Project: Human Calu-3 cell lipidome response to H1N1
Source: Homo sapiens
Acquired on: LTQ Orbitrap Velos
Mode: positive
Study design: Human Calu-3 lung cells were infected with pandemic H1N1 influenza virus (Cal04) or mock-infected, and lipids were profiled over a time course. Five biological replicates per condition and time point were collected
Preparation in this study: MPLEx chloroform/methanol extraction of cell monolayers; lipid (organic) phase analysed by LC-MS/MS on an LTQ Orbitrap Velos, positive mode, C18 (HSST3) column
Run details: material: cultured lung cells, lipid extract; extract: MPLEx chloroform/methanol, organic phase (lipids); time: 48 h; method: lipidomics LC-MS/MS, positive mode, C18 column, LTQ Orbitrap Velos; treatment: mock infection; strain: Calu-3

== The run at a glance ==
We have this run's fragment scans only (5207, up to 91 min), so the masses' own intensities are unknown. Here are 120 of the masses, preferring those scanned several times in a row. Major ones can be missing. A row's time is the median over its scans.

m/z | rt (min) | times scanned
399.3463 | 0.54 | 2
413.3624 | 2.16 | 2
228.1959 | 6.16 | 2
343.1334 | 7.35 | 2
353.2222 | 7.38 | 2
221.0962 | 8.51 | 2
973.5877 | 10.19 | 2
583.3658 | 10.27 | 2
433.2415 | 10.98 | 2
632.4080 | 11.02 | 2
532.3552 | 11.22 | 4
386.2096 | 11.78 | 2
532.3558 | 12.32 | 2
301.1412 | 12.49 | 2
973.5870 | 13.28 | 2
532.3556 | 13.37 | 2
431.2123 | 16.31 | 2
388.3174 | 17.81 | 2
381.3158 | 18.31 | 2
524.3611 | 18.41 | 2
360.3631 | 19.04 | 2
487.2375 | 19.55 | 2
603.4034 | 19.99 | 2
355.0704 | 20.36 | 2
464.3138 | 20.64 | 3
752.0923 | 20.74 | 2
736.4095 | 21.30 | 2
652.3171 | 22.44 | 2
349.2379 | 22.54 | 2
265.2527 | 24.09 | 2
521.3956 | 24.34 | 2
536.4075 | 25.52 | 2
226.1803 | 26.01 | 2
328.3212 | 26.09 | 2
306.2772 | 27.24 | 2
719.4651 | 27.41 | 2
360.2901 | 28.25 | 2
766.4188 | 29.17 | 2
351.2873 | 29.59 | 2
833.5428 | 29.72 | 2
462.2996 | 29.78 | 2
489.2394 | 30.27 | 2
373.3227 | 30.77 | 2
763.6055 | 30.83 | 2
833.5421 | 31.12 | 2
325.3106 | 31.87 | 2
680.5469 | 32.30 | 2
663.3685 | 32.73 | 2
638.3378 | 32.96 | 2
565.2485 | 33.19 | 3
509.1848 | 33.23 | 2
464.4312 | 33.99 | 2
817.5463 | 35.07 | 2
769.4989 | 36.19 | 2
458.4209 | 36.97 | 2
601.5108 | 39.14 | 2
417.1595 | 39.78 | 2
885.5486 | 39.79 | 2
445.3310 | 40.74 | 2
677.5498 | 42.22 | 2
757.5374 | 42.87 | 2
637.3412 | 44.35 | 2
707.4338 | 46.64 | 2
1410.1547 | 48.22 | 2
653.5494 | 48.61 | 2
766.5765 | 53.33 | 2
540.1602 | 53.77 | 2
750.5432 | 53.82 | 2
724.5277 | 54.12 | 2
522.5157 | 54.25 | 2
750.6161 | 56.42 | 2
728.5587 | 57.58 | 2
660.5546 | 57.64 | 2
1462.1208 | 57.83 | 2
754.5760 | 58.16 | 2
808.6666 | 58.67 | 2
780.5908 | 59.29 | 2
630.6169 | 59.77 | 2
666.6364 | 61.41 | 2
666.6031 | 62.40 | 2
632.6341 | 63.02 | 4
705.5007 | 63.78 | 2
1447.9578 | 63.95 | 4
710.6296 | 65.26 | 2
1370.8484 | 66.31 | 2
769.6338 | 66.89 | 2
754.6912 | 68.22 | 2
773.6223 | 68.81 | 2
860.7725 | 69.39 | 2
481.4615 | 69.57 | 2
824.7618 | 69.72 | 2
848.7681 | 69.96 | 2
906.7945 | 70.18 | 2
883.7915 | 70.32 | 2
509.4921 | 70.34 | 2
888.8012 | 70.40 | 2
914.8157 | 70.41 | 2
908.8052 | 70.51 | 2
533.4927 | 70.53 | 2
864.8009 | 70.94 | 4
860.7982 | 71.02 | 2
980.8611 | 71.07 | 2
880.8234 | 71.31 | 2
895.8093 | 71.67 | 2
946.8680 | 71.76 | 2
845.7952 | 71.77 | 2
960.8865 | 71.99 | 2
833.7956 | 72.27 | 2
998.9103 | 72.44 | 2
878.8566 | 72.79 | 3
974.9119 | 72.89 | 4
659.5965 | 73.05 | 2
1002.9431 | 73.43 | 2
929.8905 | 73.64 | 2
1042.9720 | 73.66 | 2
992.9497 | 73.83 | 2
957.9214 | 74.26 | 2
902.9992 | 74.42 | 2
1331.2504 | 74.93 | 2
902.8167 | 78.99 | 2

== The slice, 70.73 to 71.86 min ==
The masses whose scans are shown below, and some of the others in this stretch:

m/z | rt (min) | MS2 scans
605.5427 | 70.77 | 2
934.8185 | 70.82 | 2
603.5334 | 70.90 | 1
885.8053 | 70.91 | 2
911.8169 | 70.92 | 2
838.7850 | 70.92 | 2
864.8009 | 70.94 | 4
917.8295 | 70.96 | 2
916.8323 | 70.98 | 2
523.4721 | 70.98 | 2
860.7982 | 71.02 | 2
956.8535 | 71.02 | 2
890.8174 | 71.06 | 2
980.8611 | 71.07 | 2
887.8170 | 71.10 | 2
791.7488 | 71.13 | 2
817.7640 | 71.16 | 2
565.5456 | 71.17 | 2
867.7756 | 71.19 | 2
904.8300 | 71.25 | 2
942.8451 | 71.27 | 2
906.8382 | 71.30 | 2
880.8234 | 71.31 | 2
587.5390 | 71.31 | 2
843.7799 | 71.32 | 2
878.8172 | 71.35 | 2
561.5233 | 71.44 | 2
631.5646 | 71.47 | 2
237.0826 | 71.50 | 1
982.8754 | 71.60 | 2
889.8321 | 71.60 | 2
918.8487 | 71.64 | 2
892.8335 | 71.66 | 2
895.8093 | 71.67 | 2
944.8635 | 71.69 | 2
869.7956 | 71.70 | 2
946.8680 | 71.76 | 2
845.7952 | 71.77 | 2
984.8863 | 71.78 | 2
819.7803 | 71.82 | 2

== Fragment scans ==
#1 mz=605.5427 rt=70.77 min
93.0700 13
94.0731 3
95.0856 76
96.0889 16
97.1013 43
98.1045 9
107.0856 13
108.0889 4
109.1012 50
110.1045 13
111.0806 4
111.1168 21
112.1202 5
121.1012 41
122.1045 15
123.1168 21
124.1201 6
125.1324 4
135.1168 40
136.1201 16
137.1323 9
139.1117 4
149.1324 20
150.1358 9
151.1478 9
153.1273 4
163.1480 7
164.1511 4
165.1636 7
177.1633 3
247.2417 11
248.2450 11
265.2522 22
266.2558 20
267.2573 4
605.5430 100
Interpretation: Tentative composition C39H71O4+. The selected precursor is its M+2 isotope peak. Confidence 0.54.

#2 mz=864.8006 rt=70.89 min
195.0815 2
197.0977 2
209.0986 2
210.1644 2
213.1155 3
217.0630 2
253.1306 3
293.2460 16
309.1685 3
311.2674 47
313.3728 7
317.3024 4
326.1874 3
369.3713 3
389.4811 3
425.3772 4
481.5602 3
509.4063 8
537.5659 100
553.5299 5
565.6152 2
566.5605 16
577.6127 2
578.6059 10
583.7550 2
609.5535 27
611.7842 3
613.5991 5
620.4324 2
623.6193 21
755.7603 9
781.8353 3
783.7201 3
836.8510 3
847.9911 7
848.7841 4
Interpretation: Tentative composition C54H106NO6+.

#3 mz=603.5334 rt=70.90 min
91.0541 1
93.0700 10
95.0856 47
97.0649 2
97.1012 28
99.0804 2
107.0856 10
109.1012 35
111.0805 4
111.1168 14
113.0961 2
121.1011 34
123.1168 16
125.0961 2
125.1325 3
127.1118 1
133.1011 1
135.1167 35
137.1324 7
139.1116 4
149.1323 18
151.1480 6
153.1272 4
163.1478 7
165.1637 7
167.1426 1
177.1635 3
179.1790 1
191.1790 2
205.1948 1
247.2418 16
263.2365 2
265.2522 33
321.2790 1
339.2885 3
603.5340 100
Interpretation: Composition C39H71O4+; not identified further. Confidence 1.00.
Peak formulas, by exact mass: 93.0700 = C7H9+; 95.0856 = C7H11+; 97.0649 = C6H9O+; 97.1012 = C7H13+; 99.0804 = C6H11O+; 107.0856 = C8H11+; 109.1012 = C8H13+; 111.0805 = C7H11O+; 111.1168 = C8H15+; 121.1011 = C9H13+; 123.1168 = C9H15+; 125.0961 = C8H13O+; 125.1325 = C9H17+; 135.1167 = C10H15+; 137.1324 = C10H17+; 139.1116 = C9H15O+; 149.1323 = C11H17+; 151.1480 = C11H19+; 153.1272 = C10H17O+; 163.1478 = C12H19+; 165.1637 = C12H21+; 177.1635 = C13H21+; 191.1790 = C14H23+; 247.2418 = C18H31+; 265.2522 = C18H33O+; 339.2885 = C21H39O3+; 603.5340 = precursor

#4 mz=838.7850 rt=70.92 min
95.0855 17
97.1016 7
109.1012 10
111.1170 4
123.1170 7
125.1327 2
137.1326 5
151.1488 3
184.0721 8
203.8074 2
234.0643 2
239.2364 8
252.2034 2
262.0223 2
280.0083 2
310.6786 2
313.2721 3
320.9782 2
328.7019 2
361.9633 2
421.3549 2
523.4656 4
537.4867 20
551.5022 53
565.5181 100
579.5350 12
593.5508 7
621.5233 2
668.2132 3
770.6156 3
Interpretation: Lipid: TG 49:0 (C52H100O6, [M+NH4]+).
Peak formulas, by exact mass: 95.0855 = C7H11+; 97.1016 = C7H13+; 109.1012 = C8H13+; 111.1170 = C8H15+; 123.1170 = C9H15+; 137.1326 = C10H17+; 239.2364 = C16H31O+; 537.4867 = C34H65O4+; 551.5022 = C35H67O4+; 565.5181 = C36H69O4+; 579.5350 = C37H71O4+; 593.5508 = C38H73O4+

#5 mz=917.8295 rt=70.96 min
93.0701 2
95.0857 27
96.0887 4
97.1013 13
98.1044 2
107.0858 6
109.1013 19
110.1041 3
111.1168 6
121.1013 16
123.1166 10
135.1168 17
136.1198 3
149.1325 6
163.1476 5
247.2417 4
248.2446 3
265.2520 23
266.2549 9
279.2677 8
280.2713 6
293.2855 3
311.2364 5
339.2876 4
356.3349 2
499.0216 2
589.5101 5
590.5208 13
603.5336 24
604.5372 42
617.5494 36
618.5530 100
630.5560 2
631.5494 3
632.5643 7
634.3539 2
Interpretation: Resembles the [M+NH4]+ spectrum of TG 53:3 (m/z 888.8015); the precursor differs by +CH3N. Ion C57H109N2O6+, neutral C57H105NO6. The scaffold is a hypothesis.
Peak formulas, by exact mass: 93.0701 = C7H9+; 95.0857 = C7H11+; 97.1013 = C7H13+; 107.0858 = C8H11+; 109.1013 = C8H13+; 111.1168 = C8H15+; 121.1013 = C9H13+; 123.1166 = C9H15+; 135.1168 = C10H15+; 149.1325 = C11H17+; 163.1476 = C12H19+; 247.2417 = C18H31+; 265.2520 = C18H33O+; 279.2677 = C19H35O+; 603.5336 = C39H71O4+; 617.5494 = C40H73O4+

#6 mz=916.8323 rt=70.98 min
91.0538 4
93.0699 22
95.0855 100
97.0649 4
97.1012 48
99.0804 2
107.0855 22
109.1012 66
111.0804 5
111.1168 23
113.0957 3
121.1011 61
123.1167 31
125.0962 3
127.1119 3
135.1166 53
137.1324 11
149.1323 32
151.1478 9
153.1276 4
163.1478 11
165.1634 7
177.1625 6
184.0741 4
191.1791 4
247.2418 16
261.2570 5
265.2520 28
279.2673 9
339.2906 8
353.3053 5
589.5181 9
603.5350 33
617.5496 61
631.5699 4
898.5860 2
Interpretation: triacylglycerol; TG 55:3; C58H106O6; [M+NH4]+.
Peak formulas, by exact mass: 91.0538 = C7H7+; 93.0699 = C7H9+; 95.0855 = C7H11+; 97.1012 = C7H13+; 107.0855 = C8H11+; 109.1012 = C8H13+; 111.0804 = C7H11O+; 111.1168 = C8H15+; 121.1011 = C9H13+; 123.1167 = C9H15+; 135.1166 = C10H15+; 137.1324 = C10H17+; 149.1323 = C11H17+; 151.1478 = C11H19+; 163.1478 = C12H19+; 165.1634 = C12H21+; 191.1791 = C14H23+; 247.2418 = C18H31+; 261.2570 = C19H33+; 265.2520 = C18H33O+; 279.2673 = C19H35O+; 339.2906 = C21H39O3+; 353.3053 = C22H41O3+; 589.5181 = C38H69O4+; 603.5350 = C39H71O4+; 617.5496 = C40H73O4+

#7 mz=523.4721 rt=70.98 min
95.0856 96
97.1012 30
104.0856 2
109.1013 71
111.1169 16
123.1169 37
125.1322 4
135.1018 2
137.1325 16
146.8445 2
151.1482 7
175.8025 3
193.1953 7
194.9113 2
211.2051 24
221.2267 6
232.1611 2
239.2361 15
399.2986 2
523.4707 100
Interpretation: Composition C33H63O4+; not identified further. Confidence 0.96. Class: Glycerolipids.
Peak formulas, by exact mass: 95.0856 = C7H11+; 97.1012 = C7H13+; 109.1013 = C8H13+; 111.1169 = C8H15+; 123.1169 = C9H15+; 137.1325 = C10H17+; 151.1482 = C11H19+; 193.1953 = C14H25+; 211.2051 = C14H27O+; 221.2267 = C16H29+; 239.2361 = C16H31O+; 523.4707 = precursor

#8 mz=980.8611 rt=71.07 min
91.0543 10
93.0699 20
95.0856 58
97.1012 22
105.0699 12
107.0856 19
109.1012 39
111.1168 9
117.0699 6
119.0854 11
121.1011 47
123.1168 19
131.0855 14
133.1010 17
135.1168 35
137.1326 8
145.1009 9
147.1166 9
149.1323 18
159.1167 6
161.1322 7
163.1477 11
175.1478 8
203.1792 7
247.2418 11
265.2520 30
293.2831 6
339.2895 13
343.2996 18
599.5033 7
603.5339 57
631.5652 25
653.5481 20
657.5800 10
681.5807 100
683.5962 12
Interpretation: Level 3: TG 60:6 | C63H110O6 | [M+NH4]+. Only the total of carbons and double bonds is known.
Peak formulas, by exact mass: 91.0543 = C7H7+; 93.0699 = C7H9+; 95.0856 = C7H11+; 97.1012 = C7H13+; 105.0699 = C8H9+; 107.0856 = C8H11+; 109.1012 = C8H13+; 111.1168 = C8H15+; 117.0699 = C9H9+; 119.0854 = C9H11+; 121.1011 = C9H13+; 123.1168 = C9H15+; 131.0855 = C10H11+; 133.1010 = C10H13+; 135.1168 = C10H15+; 137.1326 = C10H17+; 145.1009 = C11H13+; 147.1166 = C11H15+; 149.1323 = C11H17+; 159.1167 = C12H15+; 161.1322 = C12H17+; 163.1477 = C12H19+; 175.1478 = C13H19+; 203.1792 = C15H23+; 247.2418 = C18H31+; 265.2520 = C18H33O+; 293.2831 = C20H37O+; 339.2895 = C21H39O3+; 343.2996 = C24H39O+; 599.5033 = C39H67O4+; 603.5339 = C39H71O4+; 631.5652 = C41H75O4+; 653.5481 = C43H73O4+; 657.5800 = C43H77O4+; 681.5807 = C45H77O4+; 683.5962 = C45H79O4+

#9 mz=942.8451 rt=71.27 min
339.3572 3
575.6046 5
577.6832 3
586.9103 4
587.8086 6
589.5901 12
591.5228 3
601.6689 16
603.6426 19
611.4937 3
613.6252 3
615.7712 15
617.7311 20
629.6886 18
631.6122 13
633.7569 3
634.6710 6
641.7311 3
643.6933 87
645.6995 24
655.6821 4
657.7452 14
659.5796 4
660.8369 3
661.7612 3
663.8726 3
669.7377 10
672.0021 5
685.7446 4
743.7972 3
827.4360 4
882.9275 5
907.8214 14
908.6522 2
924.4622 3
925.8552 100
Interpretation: Composition C60H112NO6+; not identified further. This scan alone may not settle the call.

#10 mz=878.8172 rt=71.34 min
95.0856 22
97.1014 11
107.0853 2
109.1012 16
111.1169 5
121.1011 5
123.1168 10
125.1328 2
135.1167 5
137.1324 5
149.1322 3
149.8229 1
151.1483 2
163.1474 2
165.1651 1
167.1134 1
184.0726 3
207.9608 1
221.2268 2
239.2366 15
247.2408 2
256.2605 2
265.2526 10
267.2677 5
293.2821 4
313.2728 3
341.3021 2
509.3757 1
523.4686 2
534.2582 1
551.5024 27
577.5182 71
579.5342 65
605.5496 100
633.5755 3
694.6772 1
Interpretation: triacylglycerol; TG 52:1; C55H104O6; [M+NH4]+.
Peak formulas, by exact mass: 95.0856 = C7H11+; 97.1014 = C7H13+; 109.1012 = C8H13+; 111.1169 = C8H15+; 121.1011 = C9H13+; 123.1168 = C9H15+; 135.1167 = C10H15+; 137.1324 = C10H17+; 239.2366 = C16H31O+; 265.2526 = C18H33O+; 267.2677 = C18H35O+; 551.5024 = C35H67O4+; 577.5182 = C37H69O4+; 579.5342 = C37H71O4+; 605.5496 = C39H73O4+

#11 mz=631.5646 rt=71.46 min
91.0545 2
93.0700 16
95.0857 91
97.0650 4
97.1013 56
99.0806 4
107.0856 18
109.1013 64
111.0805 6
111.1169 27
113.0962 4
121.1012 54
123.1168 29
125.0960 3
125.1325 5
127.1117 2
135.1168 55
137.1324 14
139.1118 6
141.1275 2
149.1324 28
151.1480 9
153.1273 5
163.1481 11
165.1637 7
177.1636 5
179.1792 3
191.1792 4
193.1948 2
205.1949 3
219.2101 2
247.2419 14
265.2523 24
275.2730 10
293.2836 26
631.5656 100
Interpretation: Tentative composition C41H75O4+.
Peak formulas, by exact mass: 93.0700 = C7H9+; 95.0857 = C7H11+; 97.0650 = C6H9O+; 97.1013 = C7H13+; 99.0806 = C6H11O+; 107.0856 = C8H11+; 109.1013 = C8H13+; 111.0805 = C7H11O+; 111.1169 = C8H15+; 113.0962 = C7H13O+; 121.1012 = C9H13+; 123.1168 = C9H15+; 125.1325 = C9H17+; 135.1168 = C10H15+; 137.1324 = C10H17+; 139.1118 = C9H15O+; 149.1324 = C11H17+; 151.1480 = C11H19+; 153.1273 = C10H17O+; 163.1481 = C12H19+; 165.1637 = C12H21+; 177.1636 = C13H21+; 191.1792 = C14H23+; 247.2419 = C18H31+; 265.2523 = C18H33O+; 275.2730 = C20H35+; 293.2836 = C20H37O+; 631.5656 = precursor

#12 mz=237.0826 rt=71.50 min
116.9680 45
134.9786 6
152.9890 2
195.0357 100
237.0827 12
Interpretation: Reads as inorganic or metal-containing ion. Confidence 0.93.

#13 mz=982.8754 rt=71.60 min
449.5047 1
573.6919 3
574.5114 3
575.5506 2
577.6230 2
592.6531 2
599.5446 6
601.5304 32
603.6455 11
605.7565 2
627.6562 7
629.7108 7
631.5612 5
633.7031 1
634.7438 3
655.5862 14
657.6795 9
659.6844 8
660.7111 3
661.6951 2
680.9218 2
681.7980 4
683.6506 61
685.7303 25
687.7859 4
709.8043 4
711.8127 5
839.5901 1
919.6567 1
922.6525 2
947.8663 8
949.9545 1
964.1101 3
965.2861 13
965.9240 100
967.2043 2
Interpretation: Tentative composition C63H116NO6+. This scan alone may not settle the call.

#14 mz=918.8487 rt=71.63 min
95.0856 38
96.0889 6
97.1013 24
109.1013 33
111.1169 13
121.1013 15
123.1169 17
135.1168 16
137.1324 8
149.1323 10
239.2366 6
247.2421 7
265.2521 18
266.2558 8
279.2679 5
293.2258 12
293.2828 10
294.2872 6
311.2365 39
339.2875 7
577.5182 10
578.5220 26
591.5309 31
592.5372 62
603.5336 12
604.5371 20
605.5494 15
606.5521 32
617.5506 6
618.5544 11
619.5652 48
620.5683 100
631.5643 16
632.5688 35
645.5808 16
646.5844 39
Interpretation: triacylglycerol; TG 55:2; C58H108O6; [M+NH4]+.
Peak formulas, by exact mass: 95.0856 = C7H11+; 97.1013 = C7H13+; 109.1013 = C8H13+; 111.1169 = C8H15+; 121.1013 = C9H13+; 123.1169 = C9H15+; 135.1168 = C10H15+; 137.1324 = C10H17+; 149.1323 = C11H17+; 239.2366 = C16H31O+; 247.2421 = C18H31+; 265.2521 = C18H33O+; 279.2679 = C19H35O+; 293.2258 = C22H29+; 293.2828 = C20H37O+; 311.2365 = C22H31O+; 577.5182 = C37H69O4+; 603.5336 = C39H71O4+; 605.5494 = C39H73O4+; 617.5506 = C40H73O4+; 619.5652 = C40H75O4+; 631.5643 = C41H75O4+; 645.5808 = C42H77O4+

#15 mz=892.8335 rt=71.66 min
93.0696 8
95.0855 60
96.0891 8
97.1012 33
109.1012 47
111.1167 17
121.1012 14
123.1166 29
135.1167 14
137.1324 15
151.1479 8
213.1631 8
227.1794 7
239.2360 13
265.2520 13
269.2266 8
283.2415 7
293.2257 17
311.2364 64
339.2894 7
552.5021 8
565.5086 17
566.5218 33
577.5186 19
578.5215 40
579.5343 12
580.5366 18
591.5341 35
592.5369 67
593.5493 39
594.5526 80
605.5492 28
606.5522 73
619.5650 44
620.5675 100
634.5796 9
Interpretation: [M+NH4]+ of TG 53:1, C56H106O6 (rule-based lipid annotation).
Peak formulas, by exact mass: 93.0696 = C7H9+; 95.0855 = C7H11+; 97.1012 = C7H13+; 109.1012 = C8H13+; 111.1167 = C8H15+; 121.1012 = C9H13+; 123.1166 = C9H15+; 135.1167 = C10H15+; 137.1324 = C10H17+; 151.1479 = C11H19+; 213.1631 = C16H21+; 227.1794 = C17H23+; 239.2360 = C16H31O+; 265.2520 = C18H33O+; 269.2266 = C20H29+; 283.2415 = C21H31+; 293.2257 = C22H29+; 311.2364 = C22H31O+; 339.2894 = C21H39O3+; 577.5186 = C37H69O4+; 579.5343 = C37H71O4+; 591.5341 = C38H71O4+; 593.5493 = C38H73O4+; 605.5492 = C39H73O4+; 619.5650 = C40H75O4+; 634.5796 = C40H76NO4+

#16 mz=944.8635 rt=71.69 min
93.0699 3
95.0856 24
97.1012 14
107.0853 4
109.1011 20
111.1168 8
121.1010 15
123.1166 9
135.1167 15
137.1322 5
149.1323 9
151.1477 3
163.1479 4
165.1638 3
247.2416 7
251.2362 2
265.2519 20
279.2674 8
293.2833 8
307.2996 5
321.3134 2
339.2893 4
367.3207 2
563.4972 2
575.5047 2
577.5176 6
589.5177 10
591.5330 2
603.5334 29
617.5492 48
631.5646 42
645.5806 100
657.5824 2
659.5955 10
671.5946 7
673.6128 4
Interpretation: triacylglycerol; TG 57:3; C60H110O6; [M+NH4]+.
Peak formulas, by exact mass: 95.0856 = C7H11+; 97.1012 = C7H13+; 109.1011 = C8H13+; 111.1168 = C8H15+; 121.1010 = C9H13+; 123.1166 = C9H15+; 135.1167 = C10H15+; 137.1322 = C10H17+; 149.1323 = C11H17+; 163.1479 = C12H19+; 247.2416 = C18H31+; 265.2519 = C18H33O+; 279.2674 = C19H35O+; 293.2833 = C20H37O+; 307.2996 = C21H39O+; 339.2893 = C21H39O3+; 577.5176 = C37H69O4+; 589.5177 = C38H69O4+; 603.5334 = C39H71O4+; 617.5492 = C40H73O4+; 631.5646 = C41H75O4+; 645.5806 = C42H77O4+; 659.5955 = C43H79O4+; 671.5946 = C44H79O4+

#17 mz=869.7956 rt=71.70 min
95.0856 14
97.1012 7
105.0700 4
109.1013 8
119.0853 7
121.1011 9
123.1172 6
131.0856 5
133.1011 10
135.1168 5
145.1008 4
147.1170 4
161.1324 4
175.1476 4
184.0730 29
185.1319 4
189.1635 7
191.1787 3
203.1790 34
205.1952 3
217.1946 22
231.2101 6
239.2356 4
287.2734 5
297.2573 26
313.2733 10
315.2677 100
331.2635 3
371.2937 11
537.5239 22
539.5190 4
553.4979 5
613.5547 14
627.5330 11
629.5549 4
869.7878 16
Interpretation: Ion C57H105O5+, likely [M+H]+ of C57H104O5; structure open. Confidence 0.95.
Peak formulas, by exact mass: 95.0856 = C7H11+; 97.1012 = C7H13+; 109.1013 = C8H13+; 119.0853 = C9H11+; 121.1011 = C9H13+; 123.1172 = C9H15+; 131.0856 = C10H11+; 133.1011 = C10H13+; 135.1168 = C10H15+; 147.1170 = C11H15+; 161.1324 = C12H17+; 175.1476 = C13H19+; 189.1635 = C14H21+; 203.1790 = C15H23+; 217.1946 = C16H25+; 231.2101 = C17H27+; 287.2734 = C21H35+; 297.2573 = C22H33+; 313.2733 = C19H37O3+; 315.2677 = C22H35O+; 371.2937 = C25H39O2+; 537.5239 = C35H69O3+; 539.5190 = C38H67O+; 553.4979 = C38H65O2+; 613.5547 = C41H73O3+; 627.5330 = C41H71O4+; 869.7878 = precursor

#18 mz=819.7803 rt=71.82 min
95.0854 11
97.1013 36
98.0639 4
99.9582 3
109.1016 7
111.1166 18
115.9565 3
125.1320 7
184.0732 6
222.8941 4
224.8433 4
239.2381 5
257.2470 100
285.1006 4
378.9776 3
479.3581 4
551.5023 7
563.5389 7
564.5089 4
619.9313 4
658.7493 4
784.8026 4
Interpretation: Ion C53H103O5+, likely [M+H]+ of C53H102O5; structure open. Confidence 0.93. Class: Glycerolipids.
Peak formulas, by exact mass: 95.0854 = C7H11+; 97.1013 = C7H13+; 109.1016 = C8H13+; 111.1166 = C8H15+; 125.1320 = C9H17+; 257.2470 = C16H33O2+; 551.5023 = C35H67O4+; 563.5389 = C37H71O3+

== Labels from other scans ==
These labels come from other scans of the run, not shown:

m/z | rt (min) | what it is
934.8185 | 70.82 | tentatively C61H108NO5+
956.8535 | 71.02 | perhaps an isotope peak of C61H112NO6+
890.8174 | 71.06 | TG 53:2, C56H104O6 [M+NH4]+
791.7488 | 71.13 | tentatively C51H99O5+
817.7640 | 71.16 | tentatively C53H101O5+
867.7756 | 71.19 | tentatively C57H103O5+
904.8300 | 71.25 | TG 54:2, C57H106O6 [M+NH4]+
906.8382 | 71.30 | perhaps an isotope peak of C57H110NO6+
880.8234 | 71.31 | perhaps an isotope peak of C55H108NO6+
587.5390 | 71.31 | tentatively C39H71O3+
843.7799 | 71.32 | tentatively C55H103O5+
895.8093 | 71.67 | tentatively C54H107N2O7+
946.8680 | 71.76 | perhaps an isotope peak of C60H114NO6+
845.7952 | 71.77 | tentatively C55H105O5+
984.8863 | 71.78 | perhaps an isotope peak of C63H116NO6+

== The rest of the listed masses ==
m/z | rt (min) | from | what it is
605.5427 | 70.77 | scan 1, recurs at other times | perhaps an isotope peak of C39H71O4+ (perhaps background, or a peak's tail)
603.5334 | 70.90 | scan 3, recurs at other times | C39H71O4+ (perhaps background, or a peak's tail)
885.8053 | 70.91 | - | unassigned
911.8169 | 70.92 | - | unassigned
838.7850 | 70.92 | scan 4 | TG 49:0, C52H100O6 [M+NH4]+
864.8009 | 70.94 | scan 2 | tentatively C54H106NO6+
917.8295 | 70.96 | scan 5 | probably C57H105NO6 [M+NH4]+
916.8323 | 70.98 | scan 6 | TG 55:3, C58H106O6 [M+NH4]+
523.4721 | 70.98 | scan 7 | C33H63O4+
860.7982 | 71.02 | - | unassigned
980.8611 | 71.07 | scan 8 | TG 60:6, C63H110O6 [M+NH4]+
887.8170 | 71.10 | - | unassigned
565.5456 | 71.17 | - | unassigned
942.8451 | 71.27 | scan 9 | probably C60H112NO6+
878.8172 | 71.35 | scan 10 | TG 52:1, C55H104O6 [M+NH4]+
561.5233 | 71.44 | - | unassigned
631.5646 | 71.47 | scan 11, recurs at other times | tentatively C41H75O4+ (perhaps background, or a peak's tail)
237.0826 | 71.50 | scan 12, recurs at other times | probably an inorganic or metal-containing ion (perhaps background, or a peak's tail)
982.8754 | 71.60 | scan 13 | tentatively C63H116NO6+
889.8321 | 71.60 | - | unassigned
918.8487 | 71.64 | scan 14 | TG 55:2, C58H108O6 [M+NH4]+
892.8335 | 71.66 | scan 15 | TG 53:1, C56H106O6 [M+NH4]+
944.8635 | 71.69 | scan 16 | TG 57:3, C60H110O6 [M+NH4]+
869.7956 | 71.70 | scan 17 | probably C57H104O5 [M+H]+
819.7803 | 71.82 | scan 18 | probably C53H102O5 [M+H]+